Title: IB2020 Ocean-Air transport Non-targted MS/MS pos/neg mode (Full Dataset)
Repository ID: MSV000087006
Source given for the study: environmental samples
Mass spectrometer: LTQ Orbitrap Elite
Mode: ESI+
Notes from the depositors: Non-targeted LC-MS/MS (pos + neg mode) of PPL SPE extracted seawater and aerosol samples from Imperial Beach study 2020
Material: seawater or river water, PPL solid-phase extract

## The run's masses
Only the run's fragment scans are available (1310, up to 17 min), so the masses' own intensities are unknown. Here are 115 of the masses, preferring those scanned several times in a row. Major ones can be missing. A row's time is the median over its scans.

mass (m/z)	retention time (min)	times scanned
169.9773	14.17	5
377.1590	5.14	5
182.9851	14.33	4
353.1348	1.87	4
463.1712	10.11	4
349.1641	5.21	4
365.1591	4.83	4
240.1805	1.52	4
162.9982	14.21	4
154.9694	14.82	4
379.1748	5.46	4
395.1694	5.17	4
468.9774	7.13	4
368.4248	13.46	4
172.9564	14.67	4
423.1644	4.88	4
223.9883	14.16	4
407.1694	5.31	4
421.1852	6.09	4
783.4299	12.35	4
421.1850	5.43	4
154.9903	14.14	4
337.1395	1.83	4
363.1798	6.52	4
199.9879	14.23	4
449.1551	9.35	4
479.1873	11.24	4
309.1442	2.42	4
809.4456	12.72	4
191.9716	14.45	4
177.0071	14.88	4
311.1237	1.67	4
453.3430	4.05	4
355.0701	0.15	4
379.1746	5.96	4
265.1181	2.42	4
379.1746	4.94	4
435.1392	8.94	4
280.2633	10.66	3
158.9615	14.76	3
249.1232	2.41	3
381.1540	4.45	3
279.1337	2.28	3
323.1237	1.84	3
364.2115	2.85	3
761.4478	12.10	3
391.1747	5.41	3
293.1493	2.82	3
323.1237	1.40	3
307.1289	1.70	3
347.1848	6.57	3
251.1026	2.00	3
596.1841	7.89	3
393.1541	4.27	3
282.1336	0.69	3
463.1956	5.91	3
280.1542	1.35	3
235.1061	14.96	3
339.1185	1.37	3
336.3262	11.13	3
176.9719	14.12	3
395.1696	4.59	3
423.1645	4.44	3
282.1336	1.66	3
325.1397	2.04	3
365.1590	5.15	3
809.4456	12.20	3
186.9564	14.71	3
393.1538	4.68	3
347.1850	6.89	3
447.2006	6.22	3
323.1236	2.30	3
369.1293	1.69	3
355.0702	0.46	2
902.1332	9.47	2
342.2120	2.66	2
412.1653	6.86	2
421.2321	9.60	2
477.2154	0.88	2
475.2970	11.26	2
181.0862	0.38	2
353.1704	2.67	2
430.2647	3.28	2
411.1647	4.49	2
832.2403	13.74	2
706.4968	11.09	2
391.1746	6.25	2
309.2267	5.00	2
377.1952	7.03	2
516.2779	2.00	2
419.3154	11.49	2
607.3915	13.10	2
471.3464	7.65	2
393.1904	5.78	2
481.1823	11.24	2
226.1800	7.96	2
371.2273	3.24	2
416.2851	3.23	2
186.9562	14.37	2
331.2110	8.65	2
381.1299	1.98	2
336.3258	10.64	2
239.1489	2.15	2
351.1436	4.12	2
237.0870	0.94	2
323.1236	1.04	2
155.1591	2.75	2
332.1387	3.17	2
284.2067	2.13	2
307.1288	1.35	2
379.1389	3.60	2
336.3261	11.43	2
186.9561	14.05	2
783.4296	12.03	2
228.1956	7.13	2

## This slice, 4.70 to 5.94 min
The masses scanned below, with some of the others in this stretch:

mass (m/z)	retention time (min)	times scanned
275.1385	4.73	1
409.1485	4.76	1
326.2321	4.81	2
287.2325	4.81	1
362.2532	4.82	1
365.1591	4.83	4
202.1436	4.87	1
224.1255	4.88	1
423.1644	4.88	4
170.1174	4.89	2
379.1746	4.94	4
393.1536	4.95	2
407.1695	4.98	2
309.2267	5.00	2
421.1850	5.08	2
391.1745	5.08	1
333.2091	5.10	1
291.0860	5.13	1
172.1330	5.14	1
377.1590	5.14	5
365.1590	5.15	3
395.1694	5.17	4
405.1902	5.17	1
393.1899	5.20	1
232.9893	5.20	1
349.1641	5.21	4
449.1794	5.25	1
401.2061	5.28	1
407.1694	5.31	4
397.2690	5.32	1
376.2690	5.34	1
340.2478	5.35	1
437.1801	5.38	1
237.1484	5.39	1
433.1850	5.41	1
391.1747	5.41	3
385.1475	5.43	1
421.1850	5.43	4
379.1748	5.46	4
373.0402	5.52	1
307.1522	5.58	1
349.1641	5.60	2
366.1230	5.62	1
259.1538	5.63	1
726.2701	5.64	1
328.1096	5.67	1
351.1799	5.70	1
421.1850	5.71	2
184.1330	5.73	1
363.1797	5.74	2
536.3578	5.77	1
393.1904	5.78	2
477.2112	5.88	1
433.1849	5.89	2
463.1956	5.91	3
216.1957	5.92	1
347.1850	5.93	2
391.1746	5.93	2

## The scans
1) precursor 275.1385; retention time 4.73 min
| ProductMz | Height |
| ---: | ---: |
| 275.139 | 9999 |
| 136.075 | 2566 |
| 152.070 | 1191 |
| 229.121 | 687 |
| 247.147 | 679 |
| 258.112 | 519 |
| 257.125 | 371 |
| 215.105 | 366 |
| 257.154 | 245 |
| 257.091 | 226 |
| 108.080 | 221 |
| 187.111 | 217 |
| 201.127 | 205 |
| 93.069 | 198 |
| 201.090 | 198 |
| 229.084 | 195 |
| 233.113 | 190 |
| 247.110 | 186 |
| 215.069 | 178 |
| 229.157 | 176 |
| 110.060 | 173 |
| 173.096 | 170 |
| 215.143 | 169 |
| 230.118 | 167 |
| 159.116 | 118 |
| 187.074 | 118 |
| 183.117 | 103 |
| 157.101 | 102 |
Ion formula probably C15H19N2O3+.
Peak formulas, by exact mass:
93.069: C7H9+
108.080: C7H10N+
110.060: C6H8NO+
136.075: C8H10NO+
152.070: C8H10NO2+
159.116: C12H15+
173.096: C12H13O+
187.074: C12H11O2+ (C3H8N2O lost)
187.111: C13H15O+ (C2H4N2O2 lost)
201.090: C13H13O2+ (C2H6N2O lost)
201.127: C14H17O+ (CH2N2O2 lost)
215.069: C13H11O3+ (C2H8N2 lost)
215.105: C14H15O2+ (CH4N2O lost)
230.118: C14H16NO2+ (CH3NO lost)
258.112: C15H16NO3+ (NH3 lost)
275.139: C15H19N2O3+ precursor

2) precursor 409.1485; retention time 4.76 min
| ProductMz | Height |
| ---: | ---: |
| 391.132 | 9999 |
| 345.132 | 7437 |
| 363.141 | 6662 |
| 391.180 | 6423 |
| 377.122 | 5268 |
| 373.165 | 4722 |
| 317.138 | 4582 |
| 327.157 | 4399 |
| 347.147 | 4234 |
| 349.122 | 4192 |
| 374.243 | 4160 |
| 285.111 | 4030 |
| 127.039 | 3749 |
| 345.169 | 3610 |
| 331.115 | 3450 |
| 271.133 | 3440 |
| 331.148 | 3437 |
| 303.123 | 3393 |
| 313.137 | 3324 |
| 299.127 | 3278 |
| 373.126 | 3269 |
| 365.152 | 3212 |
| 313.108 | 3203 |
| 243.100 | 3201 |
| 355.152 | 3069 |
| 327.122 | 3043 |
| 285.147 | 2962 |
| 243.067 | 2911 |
Neutral losses: CH4O to 377.122, 2 H2O to 373.126, CH2O2 to 363.141, CH2O2 + H2O to 345.132. By mass alone: 127.039 C6H7O3+.

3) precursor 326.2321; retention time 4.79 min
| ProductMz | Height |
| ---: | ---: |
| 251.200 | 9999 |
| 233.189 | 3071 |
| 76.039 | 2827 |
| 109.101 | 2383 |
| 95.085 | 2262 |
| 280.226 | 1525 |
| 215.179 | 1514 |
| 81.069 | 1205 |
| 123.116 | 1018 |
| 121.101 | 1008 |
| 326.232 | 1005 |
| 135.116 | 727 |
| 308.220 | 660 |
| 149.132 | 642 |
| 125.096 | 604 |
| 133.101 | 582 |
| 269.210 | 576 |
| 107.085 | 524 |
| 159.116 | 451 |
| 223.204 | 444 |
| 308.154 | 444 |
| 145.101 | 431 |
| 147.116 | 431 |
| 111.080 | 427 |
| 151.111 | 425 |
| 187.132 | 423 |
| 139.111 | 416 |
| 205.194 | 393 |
A weak lead: FA 16:2;O amide of glycine, C18H31NO4, [M+H]+.
Peak formulas, by exact mass:
76.039: C2H6NO2+
81.069: C6H9+
95.085: C7H11+
107.085: C8H11+
109.101: C8H13+
111.080: C7H11O+
121.101: C9H13+
123.116: C9H15+
125.096: C8H13O+
133.101: C10H13+
135.116: C10H15+
139.111: C9H15O+
145.101: C11H13+
147.116: C11H15+
149.132: C11H17+
151.111: C10H15O+
159.116: C12H15+
187.132: C10H19O3+
215.179: C16H23+
223.204: C15H27O+
233.189: C16H25O+ (C2H7NO3 lost)
251.200: C16H27O2+ (C2H5NO2 lost)
269.210: C16H29O3+ (C2H3NO lost)
280.226: C17H30NO2+ (CH2O2 lost)
308.220: C18H30NO3+ (H2O lost)
326.232: C18H32NO4+ precursor

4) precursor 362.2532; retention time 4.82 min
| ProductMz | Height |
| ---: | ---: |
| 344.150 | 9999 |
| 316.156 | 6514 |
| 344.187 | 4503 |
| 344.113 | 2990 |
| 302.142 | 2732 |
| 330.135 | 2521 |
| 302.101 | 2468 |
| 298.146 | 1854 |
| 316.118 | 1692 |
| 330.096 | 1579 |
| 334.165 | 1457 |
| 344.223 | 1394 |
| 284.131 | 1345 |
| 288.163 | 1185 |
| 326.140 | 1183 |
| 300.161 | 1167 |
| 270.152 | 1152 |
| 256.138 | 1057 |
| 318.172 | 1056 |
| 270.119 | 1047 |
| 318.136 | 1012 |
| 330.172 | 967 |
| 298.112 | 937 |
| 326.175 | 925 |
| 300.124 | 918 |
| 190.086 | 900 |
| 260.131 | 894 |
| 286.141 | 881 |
The ion is C18H36NO6+. This scan alone may not settle the call.

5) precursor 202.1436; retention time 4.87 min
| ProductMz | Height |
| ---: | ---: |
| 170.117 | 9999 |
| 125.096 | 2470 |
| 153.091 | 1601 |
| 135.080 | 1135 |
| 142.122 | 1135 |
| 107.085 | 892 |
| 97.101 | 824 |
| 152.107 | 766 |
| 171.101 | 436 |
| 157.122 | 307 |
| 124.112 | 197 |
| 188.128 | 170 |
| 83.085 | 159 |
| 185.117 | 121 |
The ion is C10H20NO3+. Class: Fatty Acyls.
Peak formulas, by exact mass:
97.101: C7H13+
107.085: C8H11+
125.096: C8H13O+ (C2H7NO2 lost)
135.080: C9H11O+
142.122: C8H16NO+ (C2H4O2 lost)
152.107: C9H14NO+
153.091: C9H13O2+
170.117: C9H16NO2+ (CH4O lost)
171.101: C9H15O3+ (CH5N lost)

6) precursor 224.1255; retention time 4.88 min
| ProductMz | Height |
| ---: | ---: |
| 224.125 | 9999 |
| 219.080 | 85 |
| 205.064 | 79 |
The ion is C10H19NNaO3+. This ion alone may not settle the call.

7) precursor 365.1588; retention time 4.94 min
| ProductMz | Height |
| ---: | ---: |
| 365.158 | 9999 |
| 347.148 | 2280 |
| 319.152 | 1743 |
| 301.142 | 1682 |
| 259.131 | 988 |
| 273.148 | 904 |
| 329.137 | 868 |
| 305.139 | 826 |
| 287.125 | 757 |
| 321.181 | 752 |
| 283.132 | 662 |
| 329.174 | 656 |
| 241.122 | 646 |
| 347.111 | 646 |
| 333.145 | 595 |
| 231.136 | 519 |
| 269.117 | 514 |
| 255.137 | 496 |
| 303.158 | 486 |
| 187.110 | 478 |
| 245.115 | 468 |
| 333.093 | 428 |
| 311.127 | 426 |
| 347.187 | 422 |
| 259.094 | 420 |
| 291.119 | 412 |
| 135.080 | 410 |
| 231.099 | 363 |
Likely formula C19H24O7 ([M+H]+, ion C19H25O7+).
Peak formulas, by exact mass:
135.080: C9H11O+
241.122: C16H17O2+
245.115: C15H17O3+
255.137: C17H19O2+
269.117: C17H17O3+
273.148: C17H21O3+ (C2H4O4 lost)
283.132: C18H19O3+
301.142: C18H21O4+ (CH2O2 + H2O lost)
303.158: C18H23O4+ (CH2O3 lost)
311.127: C19H19O4+ (3 H2O lost)
319.152: C18H23O5+ (CH2O2 lost)
329.137: C19H21O5+ (2 H2O lost)
347.148: C19H23O6+ (H2O lost)
365.158: C19H25O7+ precursor

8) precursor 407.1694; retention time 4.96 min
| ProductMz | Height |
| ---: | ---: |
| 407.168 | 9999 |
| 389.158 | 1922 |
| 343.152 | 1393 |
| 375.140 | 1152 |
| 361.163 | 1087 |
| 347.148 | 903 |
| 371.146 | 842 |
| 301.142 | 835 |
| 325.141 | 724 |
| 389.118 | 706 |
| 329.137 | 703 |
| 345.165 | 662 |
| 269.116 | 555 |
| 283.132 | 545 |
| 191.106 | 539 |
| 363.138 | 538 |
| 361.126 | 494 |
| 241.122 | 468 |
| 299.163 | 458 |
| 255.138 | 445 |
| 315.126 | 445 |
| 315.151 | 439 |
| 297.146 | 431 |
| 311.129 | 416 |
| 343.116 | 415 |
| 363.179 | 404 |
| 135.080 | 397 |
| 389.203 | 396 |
Likely formula C21H26O8 ([M+H]+, ion C21H27O8+).
Peak formulas, by exact mass:
135.080: C9H11O+
191.106: C12H15O2+
241.122: C16H17O2+
269.116: C17H17O3+
283.132: C18H19O3+
299.163: C19H23O3+
301.142: C18H21O4+
325.141: C20H21O4+
329.137: C19H21O5+ (C2H6O3 lost)
343.116: C19H19O6+
343.152: C20H23O5+ (CH2O2 + H2O lost)
347.148: C19H23O6+ (C2H4O2 lost)
361.126: C19H21O7+ (C2H6O lost)
361.163: C20H25O6+ (CH2O2 lost)
363.179: C20H27O6+ (CO2 lost)
389.158: C21H25O7+ (H2O lost)
407.168: C21H27O8+ precursor

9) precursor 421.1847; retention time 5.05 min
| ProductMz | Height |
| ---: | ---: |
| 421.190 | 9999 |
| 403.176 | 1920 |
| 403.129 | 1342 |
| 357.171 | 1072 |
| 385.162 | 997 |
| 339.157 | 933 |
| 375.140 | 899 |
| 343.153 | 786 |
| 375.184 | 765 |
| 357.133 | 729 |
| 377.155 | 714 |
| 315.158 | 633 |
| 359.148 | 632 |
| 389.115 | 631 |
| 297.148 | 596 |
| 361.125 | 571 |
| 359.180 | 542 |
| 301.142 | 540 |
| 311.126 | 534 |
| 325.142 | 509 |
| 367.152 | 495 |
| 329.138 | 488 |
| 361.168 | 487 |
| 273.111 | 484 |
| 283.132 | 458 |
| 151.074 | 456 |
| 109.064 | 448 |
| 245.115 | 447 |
Neutral losses: 2 H2O to 385.162, 3 H2O to 367.152. By mass alone: 109.064 C7H9O+.

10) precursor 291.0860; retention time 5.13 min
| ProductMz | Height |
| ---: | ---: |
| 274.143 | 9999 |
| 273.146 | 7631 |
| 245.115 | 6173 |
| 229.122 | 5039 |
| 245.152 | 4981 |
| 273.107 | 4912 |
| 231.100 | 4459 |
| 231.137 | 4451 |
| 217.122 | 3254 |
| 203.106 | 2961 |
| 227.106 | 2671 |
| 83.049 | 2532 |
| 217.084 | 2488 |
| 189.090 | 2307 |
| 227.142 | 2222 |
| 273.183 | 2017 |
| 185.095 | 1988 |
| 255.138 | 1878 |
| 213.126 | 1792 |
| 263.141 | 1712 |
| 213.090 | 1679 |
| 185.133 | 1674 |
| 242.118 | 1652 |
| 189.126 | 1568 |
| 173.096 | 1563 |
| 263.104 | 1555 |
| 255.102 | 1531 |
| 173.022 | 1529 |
Ion formula probably C15H15O6+. This scan alone may not settle the call.

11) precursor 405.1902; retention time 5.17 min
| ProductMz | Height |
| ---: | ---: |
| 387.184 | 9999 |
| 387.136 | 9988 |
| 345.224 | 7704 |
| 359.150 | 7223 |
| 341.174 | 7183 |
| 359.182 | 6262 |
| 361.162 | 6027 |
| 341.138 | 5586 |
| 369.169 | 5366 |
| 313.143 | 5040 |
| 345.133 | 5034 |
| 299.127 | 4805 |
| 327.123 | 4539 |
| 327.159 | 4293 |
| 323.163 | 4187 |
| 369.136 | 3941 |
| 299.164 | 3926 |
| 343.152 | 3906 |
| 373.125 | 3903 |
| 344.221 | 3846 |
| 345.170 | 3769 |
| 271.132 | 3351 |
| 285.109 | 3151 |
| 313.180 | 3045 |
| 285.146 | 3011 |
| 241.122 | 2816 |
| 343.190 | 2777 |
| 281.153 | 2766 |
Neutral losses: 2 H2O to 369.169, CH2O2 + H2O to 341.174.

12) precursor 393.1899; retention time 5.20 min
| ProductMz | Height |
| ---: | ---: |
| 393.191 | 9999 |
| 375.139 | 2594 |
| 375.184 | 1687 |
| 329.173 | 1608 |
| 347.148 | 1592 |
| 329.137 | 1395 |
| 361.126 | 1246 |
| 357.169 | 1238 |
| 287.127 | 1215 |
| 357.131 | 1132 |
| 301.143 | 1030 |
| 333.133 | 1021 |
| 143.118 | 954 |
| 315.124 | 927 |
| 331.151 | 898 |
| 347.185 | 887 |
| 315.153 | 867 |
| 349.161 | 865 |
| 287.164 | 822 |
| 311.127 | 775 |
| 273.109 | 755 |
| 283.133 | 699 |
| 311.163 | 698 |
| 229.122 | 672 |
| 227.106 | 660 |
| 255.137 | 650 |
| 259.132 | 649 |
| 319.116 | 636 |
Likely formula C21H28O7 ([M+H]+, ion C21H29O7+).
Peak formulas, by exact mass:
227.106: C15H15O2+
229.122: C15H17O2+
255.137: C17H19O2+
259.132: C16H19O3+
283.133: C18H19O3+
287.127: C17H19O4+
287.164: C18H23O3+
301.143: C18H21O4+ (C3H8O3 lost)
311.127: C19H19O4+
311.163: C20H23O3+
319.116: C17H19O6+ (C4H10O lost)
329.137: C19H21O5+
329.173: C20H25O4+ (CH2O2 + H2O lost)
333.133: C18H21O6+ (C3H8O lost)
347.148: C19H23O6+ (C2H6O lost)
347.185: C20H27O5+ (CH2O2 lost)
357.169: C21H25O5+ (2 H2O lost)
393.191: C21H29O7+ precursor

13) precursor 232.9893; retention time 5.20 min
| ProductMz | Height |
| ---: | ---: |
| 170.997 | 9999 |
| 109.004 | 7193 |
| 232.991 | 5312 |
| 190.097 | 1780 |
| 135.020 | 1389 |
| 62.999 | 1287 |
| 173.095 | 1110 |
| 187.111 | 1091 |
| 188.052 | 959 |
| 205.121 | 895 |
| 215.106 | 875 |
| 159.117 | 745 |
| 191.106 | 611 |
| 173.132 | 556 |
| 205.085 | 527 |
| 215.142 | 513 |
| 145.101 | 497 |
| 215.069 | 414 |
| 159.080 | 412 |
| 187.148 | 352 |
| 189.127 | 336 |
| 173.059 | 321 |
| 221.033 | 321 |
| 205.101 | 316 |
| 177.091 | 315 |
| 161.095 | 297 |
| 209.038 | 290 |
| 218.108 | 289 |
Ion formula probably C6H12Cl2O3P+.

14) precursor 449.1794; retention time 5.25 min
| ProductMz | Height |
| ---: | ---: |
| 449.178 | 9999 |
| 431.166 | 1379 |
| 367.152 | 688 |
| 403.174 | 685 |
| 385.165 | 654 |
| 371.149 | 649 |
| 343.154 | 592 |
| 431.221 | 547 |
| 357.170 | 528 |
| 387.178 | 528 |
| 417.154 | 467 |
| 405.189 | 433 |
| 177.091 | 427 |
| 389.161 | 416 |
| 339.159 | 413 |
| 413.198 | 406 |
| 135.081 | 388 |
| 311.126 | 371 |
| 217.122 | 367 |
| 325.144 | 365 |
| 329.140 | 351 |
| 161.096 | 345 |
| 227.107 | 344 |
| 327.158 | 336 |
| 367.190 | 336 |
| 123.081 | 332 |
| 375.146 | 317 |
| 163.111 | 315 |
Ion formula probably C23H29O9+.
Peak formulas, by exact mass:
123.081: C8H11O+
135.081: C9H11O+
161.096: C11H13O+
163.111: C11H15O+
177.091: C11H13O2+
217.122: C14H17O2+
227.107: C15H15O2+
311.126: C19H19O4+
327.158: C20H23O4+
343.154: C20H23O5+
367.152: C22H23O5+
387.178: C22H27O6+ (CH2O3 lost)
403.174: C22H27O7+ (CH2O2 lost)
405.189: C22H29O7+ (CO2 lost)
417.154: C22H25O8+ (CH4O lost)
449.178: C23H29O9+ precursor

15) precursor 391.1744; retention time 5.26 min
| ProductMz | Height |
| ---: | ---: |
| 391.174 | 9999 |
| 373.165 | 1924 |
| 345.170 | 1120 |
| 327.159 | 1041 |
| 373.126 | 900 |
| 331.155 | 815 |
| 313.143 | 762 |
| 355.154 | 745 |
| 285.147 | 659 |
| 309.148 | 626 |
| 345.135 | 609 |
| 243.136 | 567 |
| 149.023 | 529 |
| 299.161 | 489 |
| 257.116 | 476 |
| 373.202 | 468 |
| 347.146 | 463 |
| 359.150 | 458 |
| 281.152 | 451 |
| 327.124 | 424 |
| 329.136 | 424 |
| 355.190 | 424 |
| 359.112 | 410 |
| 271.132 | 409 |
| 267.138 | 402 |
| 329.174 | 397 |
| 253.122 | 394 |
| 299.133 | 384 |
Likely formula C21H26O7 ([M+H]+, ion C21H27O7+).

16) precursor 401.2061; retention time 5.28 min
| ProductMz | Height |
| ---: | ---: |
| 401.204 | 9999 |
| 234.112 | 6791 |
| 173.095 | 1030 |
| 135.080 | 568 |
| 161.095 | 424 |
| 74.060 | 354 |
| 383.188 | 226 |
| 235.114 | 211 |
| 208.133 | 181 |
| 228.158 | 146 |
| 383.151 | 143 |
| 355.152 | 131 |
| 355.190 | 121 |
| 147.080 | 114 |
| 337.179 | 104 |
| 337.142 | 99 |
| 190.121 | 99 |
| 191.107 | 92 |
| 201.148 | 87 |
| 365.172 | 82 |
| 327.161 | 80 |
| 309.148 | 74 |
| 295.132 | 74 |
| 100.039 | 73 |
Likely formula C22H28N2O5 ([M+H]+, ion C22H29N2O5+).
Candidates for C22H28N2O5 [M+H]+, with the chance of each:
CC(Cc1ccc(OCC2CNC(=O)O2)cc1)NCC(O)COc1ccccc1 (in silico): 0.20
none of these: 0.80
Peak formulas, by exact mass:
74.060: C3H8NO+
135.080: C9H11O+
161.095: C11H13O+
173.095: C12H13O+
234.112: C13H16NO3+
401.204: C22H29N2O5+ precursor

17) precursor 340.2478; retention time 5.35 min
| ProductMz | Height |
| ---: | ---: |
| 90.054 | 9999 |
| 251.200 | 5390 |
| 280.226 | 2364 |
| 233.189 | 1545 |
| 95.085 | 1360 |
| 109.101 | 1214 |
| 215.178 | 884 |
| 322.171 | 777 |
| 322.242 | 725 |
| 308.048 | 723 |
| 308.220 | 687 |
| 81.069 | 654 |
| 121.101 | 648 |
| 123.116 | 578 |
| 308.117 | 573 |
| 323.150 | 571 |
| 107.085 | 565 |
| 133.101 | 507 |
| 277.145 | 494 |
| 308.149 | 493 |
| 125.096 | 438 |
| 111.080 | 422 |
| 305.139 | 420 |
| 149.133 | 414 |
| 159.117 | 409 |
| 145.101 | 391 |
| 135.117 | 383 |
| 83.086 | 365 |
A weak lead: FA 16:2;O amide of alanine, C19H33NO4, [M+H]+.
Peak formulas, by exact mass:
81.069: C6H9+
90.054: C3H8NO2+
95.085: C7H11+
107.085: C8H11+
109.101: C8H13+
111.080: C7H11O+
121.101: C9H13+
123.116: C9H15+
125.096: C8H13O+
133.101: C10H13+
149.133: C11H17+
159.117: C12H15+
215.178: C16H23+
233.189: C16H25O+
251.200: C16H27O2+ (C3H7NO2 lost)
280.226: C17H30NO2+ (C2H4O2 lost)
308.220: C18H30NO3+ (CH4O lost)

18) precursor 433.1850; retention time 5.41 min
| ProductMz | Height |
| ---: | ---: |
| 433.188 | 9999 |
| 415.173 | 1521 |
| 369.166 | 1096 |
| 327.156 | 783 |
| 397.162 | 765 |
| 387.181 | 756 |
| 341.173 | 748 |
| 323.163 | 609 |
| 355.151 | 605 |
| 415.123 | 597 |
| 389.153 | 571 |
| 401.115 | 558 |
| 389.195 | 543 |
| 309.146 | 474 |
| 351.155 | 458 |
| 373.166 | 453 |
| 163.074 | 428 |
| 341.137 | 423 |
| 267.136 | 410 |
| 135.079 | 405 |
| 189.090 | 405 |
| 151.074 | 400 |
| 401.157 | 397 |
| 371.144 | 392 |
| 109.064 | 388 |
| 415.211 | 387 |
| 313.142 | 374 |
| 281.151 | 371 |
Neutral losses: H2O to 415.173, CH4O to 401.157, 2 H2O to 397.162. By mass alone: 109.064 C7H9O+.

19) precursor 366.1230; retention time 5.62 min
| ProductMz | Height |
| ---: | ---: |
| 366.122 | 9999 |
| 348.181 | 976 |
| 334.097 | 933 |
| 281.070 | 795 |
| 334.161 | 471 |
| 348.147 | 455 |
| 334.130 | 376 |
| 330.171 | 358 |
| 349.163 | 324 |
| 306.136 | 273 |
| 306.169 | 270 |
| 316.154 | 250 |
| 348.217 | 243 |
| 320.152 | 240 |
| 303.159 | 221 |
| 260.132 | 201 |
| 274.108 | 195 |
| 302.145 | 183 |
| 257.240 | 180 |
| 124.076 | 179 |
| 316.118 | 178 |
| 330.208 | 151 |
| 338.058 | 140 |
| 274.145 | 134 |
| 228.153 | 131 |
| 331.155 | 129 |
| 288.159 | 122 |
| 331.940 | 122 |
Neutral losses: CH4O to 334.097. By mass alone: 124.076 C7H10NO+.

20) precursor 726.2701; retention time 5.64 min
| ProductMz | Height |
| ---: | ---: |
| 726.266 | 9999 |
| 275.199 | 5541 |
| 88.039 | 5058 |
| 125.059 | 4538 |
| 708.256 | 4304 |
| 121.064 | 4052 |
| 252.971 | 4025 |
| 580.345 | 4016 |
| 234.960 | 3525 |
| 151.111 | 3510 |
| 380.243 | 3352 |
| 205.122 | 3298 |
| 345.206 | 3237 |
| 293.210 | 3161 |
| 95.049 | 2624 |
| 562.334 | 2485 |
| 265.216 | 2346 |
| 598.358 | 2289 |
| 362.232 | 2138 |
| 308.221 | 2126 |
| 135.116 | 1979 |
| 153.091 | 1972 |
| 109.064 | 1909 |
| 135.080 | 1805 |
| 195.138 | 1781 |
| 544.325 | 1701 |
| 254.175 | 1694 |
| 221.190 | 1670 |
Neutral losses: H2O to 708.256. By mass alone: 153.091 C9H13O2+, 151.111 C10H15O+, 135.116 C10H15+, 135.080 C9H11O+, 125.059 C7H9O2+, 121.064 C8H9O+, 109.064 C7H9O+, 95.049 C6H7O+, 88.039 C3H6NO2+.

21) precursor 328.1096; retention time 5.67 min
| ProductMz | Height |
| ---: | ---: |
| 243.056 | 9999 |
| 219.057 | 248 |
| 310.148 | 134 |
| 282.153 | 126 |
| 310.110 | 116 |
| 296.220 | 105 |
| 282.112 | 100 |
Ranked ion formulas (unconfirmed): C18H19NO3P+ 0.69; C19H19ClNO2+ 0.29. If right, neutral C18H18NO3P, [M+H]+.

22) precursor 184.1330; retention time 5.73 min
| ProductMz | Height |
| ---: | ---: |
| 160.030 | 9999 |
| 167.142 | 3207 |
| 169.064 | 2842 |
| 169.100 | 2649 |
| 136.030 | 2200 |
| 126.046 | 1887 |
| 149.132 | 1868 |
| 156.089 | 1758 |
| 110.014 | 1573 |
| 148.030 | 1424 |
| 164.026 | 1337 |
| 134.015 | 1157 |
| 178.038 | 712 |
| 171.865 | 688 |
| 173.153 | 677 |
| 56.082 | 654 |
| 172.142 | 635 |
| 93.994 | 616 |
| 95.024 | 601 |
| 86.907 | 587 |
No annotation.

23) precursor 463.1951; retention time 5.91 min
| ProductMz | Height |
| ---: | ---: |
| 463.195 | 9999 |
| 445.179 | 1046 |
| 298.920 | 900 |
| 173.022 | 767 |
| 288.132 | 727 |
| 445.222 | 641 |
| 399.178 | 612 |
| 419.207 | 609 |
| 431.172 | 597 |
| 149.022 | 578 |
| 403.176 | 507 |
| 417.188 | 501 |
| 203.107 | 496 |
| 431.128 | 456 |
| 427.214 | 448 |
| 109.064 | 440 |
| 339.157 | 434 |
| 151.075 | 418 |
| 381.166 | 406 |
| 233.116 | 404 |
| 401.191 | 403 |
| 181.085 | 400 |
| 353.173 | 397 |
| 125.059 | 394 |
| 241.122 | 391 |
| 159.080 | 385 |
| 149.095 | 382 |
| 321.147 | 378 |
Ion formula probably C24H31O9+.
Peak formulas, by exact mass:
109.064: C7H9O+
125.059: C7H9O2+
149.022: C8H5O3+
149.095: C10H13O+
151.075: C9H11O2+
159.080: C11H11O+
181.085: C10H13O3+
203.107: C13H15O2+
233.116: C14H17O3+
241.122: C16H17O2+
321.147: C21H21O3+
339.157: C21H23O4+
353.173: C22H25O4+
399.178: C23H27O6+ (CH2O2 + H2O lost)
417.188: C23H29O7+ (CH2O2 lost)
463.195: C24H31O9+ precursor

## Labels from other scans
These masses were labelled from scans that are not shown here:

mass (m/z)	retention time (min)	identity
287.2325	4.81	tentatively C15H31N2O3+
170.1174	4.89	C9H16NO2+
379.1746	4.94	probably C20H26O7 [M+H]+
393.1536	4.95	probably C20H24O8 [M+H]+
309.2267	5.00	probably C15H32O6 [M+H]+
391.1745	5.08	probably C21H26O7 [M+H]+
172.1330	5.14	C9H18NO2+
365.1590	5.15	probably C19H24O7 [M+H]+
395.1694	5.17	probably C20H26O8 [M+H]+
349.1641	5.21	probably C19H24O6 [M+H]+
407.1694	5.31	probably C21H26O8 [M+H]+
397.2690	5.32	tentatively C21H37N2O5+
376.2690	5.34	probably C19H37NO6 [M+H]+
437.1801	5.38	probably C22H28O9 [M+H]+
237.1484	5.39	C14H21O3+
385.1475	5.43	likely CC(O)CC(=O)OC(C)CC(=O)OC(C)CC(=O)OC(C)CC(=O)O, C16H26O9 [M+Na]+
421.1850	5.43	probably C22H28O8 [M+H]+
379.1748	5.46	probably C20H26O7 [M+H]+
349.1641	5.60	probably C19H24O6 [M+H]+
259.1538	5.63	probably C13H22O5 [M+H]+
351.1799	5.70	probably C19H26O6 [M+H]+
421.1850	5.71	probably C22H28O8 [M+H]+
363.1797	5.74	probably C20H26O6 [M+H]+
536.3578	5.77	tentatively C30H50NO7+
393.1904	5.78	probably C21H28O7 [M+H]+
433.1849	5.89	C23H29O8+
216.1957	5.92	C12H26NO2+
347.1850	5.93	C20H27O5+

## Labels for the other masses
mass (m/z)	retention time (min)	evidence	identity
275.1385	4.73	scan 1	tentatively C15H19N2O3+
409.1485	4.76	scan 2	no label
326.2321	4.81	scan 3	tentatively FA 16:2;O amide of glycine, C18H31NO4 [M+H]+
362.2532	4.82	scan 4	probably C18H36NO6+
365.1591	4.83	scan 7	probably C19H24O7 [M+H]+
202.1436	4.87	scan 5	C10H20NO3+
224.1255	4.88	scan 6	probably C10H19NNaO3+
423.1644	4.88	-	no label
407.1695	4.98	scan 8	probably C21H26O8 [M+H]+
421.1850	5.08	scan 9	no label
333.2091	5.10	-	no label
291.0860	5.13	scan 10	tentatively C15H15O6+
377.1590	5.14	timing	probably [M+H-H2O]+ of the molecule that gives 395.1694 (C20H26O8)
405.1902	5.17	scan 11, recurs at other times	no label (perhaps background, or a peak's tail)
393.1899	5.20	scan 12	probably C21H28O7 [M+H]+
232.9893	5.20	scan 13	tentatively C6H12Cl2O3P+
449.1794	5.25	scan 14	tentatively C23H29O9+
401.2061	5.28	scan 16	probably C22H28N2O5 [M+H]+
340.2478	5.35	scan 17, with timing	tentatively FA 16:2;O amide of alanine, C19H33NO4 [M+H]+, though it may just be [M+H-2H2O]+ of the molecule that gives 376.2690 (C19H37NO6)
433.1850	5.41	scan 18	no label
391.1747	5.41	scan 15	probably C21H26O7 [M+H]+
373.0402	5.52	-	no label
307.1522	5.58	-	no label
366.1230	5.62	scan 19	no label
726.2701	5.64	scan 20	no label
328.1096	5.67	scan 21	no label
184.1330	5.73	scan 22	no label
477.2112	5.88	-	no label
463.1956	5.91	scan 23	tentatively C24H31O9+
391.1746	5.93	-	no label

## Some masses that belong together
- At 5.17 min, 2 masses probably come from one molecule, C20H26O8: 395.1694 [M+H]+ and 377.1590 [M+H-H2O]+.